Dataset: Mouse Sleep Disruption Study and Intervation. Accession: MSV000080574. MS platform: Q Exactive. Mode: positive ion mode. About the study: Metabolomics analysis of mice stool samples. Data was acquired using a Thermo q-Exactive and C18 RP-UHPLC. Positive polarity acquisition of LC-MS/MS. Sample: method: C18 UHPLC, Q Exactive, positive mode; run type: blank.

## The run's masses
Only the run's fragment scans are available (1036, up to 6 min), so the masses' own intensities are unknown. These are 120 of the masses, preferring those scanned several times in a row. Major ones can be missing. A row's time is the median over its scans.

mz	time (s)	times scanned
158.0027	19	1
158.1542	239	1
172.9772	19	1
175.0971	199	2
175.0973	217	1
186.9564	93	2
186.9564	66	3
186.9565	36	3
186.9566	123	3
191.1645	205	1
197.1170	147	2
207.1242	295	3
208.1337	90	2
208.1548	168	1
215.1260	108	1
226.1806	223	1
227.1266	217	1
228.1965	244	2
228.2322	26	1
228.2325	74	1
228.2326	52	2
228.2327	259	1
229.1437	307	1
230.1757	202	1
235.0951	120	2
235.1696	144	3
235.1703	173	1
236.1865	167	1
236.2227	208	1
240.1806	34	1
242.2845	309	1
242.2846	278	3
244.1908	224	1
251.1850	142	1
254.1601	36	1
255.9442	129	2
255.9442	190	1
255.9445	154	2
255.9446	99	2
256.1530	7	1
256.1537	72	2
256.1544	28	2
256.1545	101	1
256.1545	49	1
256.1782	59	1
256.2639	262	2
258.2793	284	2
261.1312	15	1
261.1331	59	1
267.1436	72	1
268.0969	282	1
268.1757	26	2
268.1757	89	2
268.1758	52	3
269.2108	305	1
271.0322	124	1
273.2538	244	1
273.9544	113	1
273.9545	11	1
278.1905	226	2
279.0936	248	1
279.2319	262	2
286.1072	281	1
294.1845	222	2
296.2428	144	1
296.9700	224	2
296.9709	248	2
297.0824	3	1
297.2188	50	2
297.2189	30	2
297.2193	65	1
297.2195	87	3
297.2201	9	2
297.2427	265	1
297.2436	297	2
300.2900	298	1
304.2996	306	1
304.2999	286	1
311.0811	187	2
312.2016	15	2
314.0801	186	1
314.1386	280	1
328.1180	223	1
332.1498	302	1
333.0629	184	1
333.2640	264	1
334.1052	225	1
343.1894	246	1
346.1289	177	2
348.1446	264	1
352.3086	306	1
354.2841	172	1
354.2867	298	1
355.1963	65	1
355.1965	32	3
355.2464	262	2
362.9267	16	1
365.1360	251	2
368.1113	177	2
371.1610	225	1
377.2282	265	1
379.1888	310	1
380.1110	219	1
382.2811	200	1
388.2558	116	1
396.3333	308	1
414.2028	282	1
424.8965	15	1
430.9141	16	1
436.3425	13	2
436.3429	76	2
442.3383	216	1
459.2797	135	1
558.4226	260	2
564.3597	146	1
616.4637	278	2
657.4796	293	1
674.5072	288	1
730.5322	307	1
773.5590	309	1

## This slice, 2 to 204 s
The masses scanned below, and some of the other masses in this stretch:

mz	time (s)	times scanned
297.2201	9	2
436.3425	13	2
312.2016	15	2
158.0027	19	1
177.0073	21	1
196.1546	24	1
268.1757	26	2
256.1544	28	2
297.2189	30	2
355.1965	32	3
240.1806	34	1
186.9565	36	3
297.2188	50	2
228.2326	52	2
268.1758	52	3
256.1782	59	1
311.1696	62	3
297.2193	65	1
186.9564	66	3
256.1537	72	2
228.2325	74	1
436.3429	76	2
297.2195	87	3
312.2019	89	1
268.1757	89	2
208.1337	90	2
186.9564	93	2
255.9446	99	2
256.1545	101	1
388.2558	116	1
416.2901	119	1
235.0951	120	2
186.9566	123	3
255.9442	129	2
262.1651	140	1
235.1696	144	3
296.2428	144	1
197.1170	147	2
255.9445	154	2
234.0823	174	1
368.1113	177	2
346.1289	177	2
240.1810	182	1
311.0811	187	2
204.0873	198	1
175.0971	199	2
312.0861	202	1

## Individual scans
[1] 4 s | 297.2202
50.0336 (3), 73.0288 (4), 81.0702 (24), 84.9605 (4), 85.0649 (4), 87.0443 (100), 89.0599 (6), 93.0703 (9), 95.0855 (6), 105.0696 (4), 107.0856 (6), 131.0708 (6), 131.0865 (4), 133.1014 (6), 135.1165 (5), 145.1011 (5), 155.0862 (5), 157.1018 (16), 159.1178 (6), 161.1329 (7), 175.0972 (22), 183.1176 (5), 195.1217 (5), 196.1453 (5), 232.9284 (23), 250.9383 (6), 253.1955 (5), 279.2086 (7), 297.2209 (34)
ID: By mass alone: 161.1329 C12H17+, 159.1178 C12H15+, 157.1018 C12H13+, 133.1014 C10H13+, 107.0856 C8H11+, 95.0855 C7H11+, 93.0703 C7H9+, 89.0599 C4H9O2+, 87.0443 C4H7O2+, 81.0702 C6H9+.

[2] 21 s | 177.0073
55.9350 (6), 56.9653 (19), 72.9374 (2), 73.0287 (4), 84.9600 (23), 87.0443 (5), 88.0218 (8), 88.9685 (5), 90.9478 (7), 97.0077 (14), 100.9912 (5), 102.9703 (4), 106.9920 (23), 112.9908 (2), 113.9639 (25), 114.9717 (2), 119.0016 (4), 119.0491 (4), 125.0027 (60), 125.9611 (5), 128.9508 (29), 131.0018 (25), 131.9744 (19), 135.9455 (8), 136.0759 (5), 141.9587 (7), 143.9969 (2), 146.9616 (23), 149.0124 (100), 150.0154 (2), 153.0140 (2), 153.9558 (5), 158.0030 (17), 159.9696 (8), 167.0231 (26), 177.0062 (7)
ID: Probably not a sample metabolite as such: calcium adduct ion, CaC4H9O5+. (p = 0.91)

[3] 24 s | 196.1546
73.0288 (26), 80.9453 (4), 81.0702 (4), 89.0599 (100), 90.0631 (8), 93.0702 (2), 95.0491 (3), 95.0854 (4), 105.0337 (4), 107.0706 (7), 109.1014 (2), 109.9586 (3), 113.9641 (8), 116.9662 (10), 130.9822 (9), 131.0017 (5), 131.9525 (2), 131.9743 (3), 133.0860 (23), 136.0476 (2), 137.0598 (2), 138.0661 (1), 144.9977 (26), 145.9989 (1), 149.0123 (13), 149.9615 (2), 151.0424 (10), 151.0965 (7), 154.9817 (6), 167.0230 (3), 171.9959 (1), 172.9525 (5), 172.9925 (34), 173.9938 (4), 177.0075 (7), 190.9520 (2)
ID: [M+NH4]+ of C8H18O4; a weak lead is 2-[2-(2-Ethoxyethoxy)ethoxy]ethanol, CCOCCOCCOCCO or something close to it. (p = 0.67).
Peak assignments: 73.0288 C3H5O2+; 81.0702 C6H9+; 89.0599 C4H9O2+; 95.0854 C7H11+; 107.0706 C4H11O3+ (C4H11NO lost); 133.0860 C6H13O3+; 151.0965 C6H15O4+ (C2H7N lost)
Chance of each structure for C8H18O4 [M+NH4]+: 2-[2-(2-Ethoxyethoxy)ethoxy]ethanol, CCOCCOCCOCCO: 0.42; other: 0.58

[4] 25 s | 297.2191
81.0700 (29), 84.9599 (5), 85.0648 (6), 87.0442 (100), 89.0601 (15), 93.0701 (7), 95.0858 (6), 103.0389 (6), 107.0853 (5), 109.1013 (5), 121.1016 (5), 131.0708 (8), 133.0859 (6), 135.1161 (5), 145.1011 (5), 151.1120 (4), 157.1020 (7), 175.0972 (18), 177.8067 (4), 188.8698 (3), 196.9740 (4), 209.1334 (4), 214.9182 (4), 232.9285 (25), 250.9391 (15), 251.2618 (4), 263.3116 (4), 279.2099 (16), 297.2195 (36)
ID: By mass alone: 131.0708 C6H11O3+, 121.1016 C9H13+, 107.0853 C8H11+, 103.0389 C4H7O3+, 95.0858 C7H11+, 93.0701 C7H9+, 89.0601 C4H9O2+, 87.0442 C4H7O2+, 81.0700 C6H9+. Possible markers: 89.0601 (polyethylene glycol unit).

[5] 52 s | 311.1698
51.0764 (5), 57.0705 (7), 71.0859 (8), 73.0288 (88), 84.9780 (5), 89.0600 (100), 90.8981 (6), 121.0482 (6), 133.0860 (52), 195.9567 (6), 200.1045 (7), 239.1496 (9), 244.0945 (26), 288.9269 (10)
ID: [M+H]+ of C13H26O8; best candidate, uncertain: O=COCCOCCOCCOCCOCCOCCO. (p = 0.69). Class: Carboxylic acids and derivatives.
Peak assignments: 57.0705 C4H9+; 71.0859 C5H11+; 73.0288 C3H5O2+; 89.0600 C4H9O2+; 133.0860 C6H13O3+; 239.1496 C10H23O6+ (C3H4O2 lost)
Chance of each structure for C13H26O8 [M+H]+: O=COCCOCCOCCOCCOCCOCCO: 0.69; O=C(O)CCOCCOCCOCCOCCOCCO: 0.03; other: 0.28

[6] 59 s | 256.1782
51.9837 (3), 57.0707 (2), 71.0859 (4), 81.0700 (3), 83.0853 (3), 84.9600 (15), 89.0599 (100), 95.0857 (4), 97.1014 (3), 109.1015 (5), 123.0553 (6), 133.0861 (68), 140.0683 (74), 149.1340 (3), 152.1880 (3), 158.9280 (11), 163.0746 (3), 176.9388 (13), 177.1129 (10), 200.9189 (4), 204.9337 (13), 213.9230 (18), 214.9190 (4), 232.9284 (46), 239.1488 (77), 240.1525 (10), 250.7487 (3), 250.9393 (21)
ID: Ion formula probably C11H22N5O2+. A better scan would help confirm this.

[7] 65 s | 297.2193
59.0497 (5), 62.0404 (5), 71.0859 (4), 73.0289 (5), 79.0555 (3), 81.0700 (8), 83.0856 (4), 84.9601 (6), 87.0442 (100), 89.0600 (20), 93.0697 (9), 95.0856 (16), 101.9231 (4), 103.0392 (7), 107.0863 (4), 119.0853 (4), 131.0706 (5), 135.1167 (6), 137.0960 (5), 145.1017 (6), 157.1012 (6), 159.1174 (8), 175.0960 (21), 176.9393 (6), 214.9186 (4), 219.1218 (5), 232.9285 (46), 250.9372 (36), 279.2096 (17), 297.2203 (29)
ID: Mass differences fit H2O to 279.2096. By mass alone: 159.1174 C12H15+, 145.1017 C11H13+, 135.1167 C10H15+, 131.0706 C6H11O3+, 103.0392 C4H7O3+, 95.0856 C7H11+, 93.0697 C7H9+, 89.0600 C4H9O2+, 87.0442 C4H7O2+, 81.0700 C6H9+. Possible markers: 89.0600 (polyethylene glycol unit).

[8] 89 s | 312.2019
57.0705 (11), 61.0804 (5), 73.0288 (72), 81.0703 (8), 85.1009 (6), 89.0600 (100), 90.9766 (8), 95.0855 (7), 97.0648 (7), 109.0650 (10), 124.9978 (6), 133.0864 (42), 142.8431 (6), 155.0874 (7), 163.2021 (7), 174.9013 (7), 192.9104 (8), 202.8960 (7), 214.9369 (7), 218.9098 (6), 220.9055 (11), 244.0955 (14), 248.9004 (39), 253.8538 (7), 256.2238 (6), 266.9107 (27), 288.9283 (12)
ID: Likely formula C13H26O7 ([M+NH4]+, ion C13H30NO7+). (p = 0.87).
Peak assignments: 57.0705 C4H9+; 73.0288 C3H5O2+; 81.0703 C6H9+; 85.1009 C6H13+; 89.0600 C4H9O2+; 95.0855 C7H11+; 97.0648 C6H9O+; 109.0650 C7H9O+; 133.0864 C6H13O3+
Chance of each structure for C13H26O7 [M+NH4]+: O=CCCOCCOCCOCCOCCOCCO (in silico): 0.17; OCCOCCOCCOCCOCCOCC1CO1: 0.06; other: 0.77

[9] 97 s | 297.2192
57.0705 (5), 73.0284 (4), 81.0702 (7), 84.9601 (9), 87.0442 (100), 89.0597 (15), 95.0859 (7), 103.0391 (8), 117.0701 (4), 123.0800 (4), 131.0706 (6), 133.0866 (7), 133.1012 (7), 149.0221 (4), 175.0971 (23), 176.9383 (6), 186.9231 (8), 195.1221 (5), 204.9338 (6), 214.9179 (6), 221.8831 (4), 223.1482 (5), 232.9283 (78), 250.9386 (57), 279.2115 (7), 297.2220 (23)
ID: By mass alone: 133.1012 C10H13+, 133.0866 C6H13O3+, 131.0706 C6H11O3+, 103.0391 C4H7O3+, 95.0859 C7H11+, 89.0597 C4H9O2+, 87.0442 C4H7O2+, 81.0702 C6H9+, 57.0705 C4H9+.

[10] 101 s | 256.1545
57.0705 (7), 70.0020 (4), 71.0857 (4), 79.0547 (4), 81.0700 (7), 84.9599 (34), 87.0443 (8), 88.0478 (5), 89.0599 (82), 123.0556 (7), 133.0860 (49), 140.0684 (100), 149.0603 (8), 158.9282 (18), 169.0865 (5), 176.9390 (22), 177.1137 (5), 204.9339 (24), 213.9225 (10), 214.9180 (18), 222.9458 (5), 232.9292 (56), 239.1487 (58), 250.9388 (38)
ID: Ion formula probably C13H22NO4+. The call may need more than this one scan. Much of the strong signal is not assigned to this ion.

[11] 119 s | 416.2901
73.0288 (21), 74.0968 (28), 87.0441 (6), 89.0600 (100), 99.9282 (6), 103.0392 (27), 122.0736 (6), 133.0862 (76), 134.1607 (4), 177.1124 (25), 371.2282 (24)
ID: By mass alone: 133.0862 C6H13O3+, 103.0392 C4H7O3+, 89.0600 C4H9O2+, 87.0441 C4H7O2+, 74.0968 C4H12N+, 73.0288 C3H5O2+. Possible markers: 133.0862 (polyethylene glycol unit), 89.0600 (polyethylene glycol unit).

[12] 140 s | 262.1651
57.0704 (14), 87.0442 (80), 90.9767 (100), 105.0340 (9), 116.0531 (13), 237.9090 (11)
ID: The ion is C12H24NO5+. A better scan would help confirm this.

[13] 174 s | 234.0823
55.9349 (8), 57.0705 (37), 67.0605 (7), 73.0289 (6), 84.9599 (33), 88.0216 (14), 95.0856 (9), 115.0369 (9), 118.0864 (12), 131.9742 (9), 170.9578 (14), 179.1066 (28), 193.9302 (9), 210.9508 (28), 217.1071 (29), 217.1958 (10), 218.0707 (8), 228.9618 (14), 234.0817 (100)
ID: Ion formula probably C11H14NaO4+. The selected precursor is its M+1 isotope peak.

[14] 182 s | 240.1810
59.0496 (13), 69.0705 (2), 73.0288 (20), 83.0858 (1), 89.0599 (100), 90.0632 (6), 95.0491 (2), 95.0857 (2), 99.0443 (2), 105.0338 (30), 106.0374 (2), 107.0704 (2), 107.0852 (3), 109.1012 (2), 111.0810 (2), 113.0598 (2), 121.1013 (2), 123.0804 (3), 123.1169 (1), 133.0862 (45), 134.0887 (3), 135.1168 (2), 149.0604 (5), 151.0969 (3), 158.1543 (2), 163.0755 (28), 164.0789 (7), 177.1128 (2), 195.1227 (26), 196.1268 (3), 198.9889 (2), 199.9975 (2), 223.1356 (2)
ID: [M+NH4]+ of C10H22O5; a weak lead is 3,6,9,12-Tetraoxatetradecan-1-ol, CCOCCOCCOCCOCCO or something close to it. (p = 0.52). Class: Organooxygen compounds.
Peak assignments: 59.0496 C3H7O+; 73.0288 C3H5O2+; 89.0599 C4H9O2+; 195.1227 C8H19O5+ (C2H7N lost)
Chance of each structure for C10H22O5 [M+NH4]+: 3,6,9,12-Tetraoxatetradecan-1-ol, CCOCCOCCOCCOCCO: 0.43; other: 0.57

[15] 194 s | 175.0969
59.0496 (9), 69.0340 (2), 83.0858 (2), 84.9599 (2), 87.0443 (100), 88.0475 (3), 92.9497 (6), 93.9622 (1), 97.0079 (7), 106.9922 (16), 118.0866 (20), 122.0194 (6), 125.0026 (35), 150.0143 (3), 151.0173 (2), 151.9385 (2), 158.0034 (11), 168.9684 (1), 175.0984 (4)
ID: Likely formula C8H14O4 ([M+H]+, ion C8H15O4+). (p = 0.81).
Peak assignments: 59.0496 C3H7O+; 87.0443 C4H7O2+ (C4H8O2 lost); 175.0984 precursor
Chance of each structure for C8H14O4 [M+H]+: Fructone, CCOC(=O)CC1(C)OCCO1: 0.27; other: 0.73

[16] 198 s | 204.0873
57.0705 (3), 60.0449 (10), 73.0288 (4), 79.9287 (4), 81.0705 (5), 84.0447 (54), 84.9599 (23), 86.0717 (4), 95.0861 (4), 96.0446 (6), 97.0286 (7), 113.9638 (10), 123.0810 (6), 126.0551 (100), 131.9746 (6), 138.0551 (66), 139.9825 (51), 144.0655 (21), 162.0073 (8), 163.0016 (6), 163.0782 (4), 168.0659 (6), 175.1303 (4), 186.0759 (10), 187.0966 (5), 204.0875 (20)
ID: [M+H-H2O]+ of C8H15NO6; a weak lead is N-acetylglucosamine, CC(=O)NC1C(O)OC(CO)C(O)C1O or something close to it. (p = 0.65). Class: Organooxygen compounds.
Peak assignments: 60.0449 C2H6NO+; 73.0288 C3H5O2+; 81.0705 C6H9+; 84.0447 C4H6NO+; 95.0861 C7H11+; 96.0446 C5H6NO+; 97.0286 C5H5O2+; 126.0551 C6H8NO2+ (C2H6O3 lost); 138.0551 C7H8NO2+; 144.0655 C6H10NO3+ (C2H4O2 lost); 168.0659 C8H10NO3+ (2 H2O lost); 186.0759 C8H12NO4+ (H2O lost); 204.0875 precursor
Chance of each structure for C8H15NO6 [M+H-H2O]+: N-acetylglucosamine, CC(=O)NC1C(O)OC(CO)C(O)C1O: 0.26; N-Acetyl-D-Mannosamine, CC(=O)NC(C=O)C(O)C(O)C(O)CO: 0.06; other: 0.68

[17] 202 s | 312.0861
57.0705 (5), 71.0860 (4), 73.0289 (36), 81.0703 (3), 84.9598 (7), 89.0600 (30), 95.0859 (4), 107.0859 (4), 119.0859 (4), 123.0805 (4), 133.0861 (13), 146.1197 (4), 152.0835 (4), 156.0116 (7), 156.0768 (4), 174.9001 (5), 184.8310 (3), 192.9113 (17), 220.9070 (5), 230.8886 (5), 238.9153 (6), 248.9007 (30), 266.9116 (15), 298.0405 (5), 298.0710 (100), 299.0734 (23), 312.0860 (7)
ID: Ion formula probably C17H14NO5+. (p = 0.51).
Peak assignments: 73.0289 C3H5O2+; 298.0710 C16H12NO5+ (CH2 lost); 312.0860 precursor

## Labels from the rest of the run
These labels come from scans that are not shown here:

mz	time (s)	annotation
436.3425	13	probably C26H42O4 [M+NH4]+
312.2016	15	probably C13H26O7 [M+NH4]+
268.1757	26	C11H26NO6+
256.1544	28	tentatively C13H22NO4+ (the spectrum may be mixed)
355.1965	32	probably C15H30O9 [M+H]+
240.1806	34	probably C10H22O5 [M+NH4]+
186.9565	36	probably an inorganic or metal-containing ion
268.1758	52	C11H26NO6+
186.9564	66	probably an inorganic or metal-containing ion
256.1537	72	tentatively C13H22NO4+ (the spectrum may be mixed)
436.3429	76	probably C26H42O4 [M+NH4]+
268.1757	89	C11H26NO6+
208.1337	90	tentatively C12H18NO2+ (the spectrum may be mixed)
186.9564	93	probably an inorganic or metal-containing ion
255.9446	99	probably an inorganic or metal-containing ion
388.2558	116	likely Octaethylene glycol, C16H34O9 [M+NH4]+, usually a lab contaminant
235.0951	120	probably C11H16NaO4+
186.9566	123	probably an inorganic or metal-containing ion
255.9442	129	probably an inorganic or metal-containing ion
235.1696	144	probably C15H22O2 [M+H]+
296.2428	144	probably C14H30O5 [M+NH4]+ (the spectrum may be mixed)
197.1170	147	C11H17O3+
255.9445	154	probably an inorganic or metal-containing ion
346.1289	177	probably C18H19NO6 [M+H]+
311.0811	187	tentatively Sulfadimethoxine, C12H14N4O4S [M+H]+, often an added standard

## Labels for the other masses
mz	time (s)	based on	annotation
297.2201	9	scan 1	unlabelled
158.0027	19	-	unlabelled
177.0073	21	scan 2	probably a calcium adduct ion
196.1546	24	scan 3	tentatively 2-[2-(2-Ethoxyethoxy)ethoxy]ethanol or an isomer, C8H18O4 [M+NH4]+, usually a lab contaminant
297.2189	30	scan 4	unlabelled
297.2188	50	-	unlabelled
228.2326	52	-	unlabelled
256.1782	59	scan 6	tentatively C11H22N5O2+
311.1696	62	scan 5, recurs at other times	tentatively O=COCCOCCOCCOCCOCCOCCO, C13H26O8 [M+H]+, usually a lab contaminant (perhaps background, or a peak's tail)
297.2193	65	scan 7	unlabelled
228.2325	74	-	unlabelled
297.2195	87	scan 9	unlabelled
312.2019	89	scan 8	probably C13H26O7 [M+NH4]+
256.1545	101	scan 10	tentatively C13H22NO4+ (the spectrum may be mixed)
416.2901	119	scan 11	unlabelled
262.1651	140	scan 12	probably C12H24NO5+
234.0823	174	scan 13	perhaps an isotope peak of C11H14NaO4+
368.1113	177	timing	probably [M+Na]+ of the molecule that gives 346.1289 (C18H19NO6)
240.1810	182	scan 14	tentatively 3,6,9,12-Tetraoxatetradecan-1-ol or an isomer, C10H22O5 [M+NH4]+, usually a lab contaminant
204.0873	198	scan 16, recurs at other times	tentatively N-acetylglucosamine or an isomer, C8H15NO6 [M+H-H2O]+ (perhaps background, or a peak's tail)
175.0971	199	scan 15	probably C8H14O4 [M+H]+
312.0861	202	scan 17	tentatively C17H14NO5+

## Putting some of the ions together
- At 177 s, 2 masses probably come from one molecule, C18H19NO6: 346.1289 [M+H]+ and 368.1113 [M+Na]+.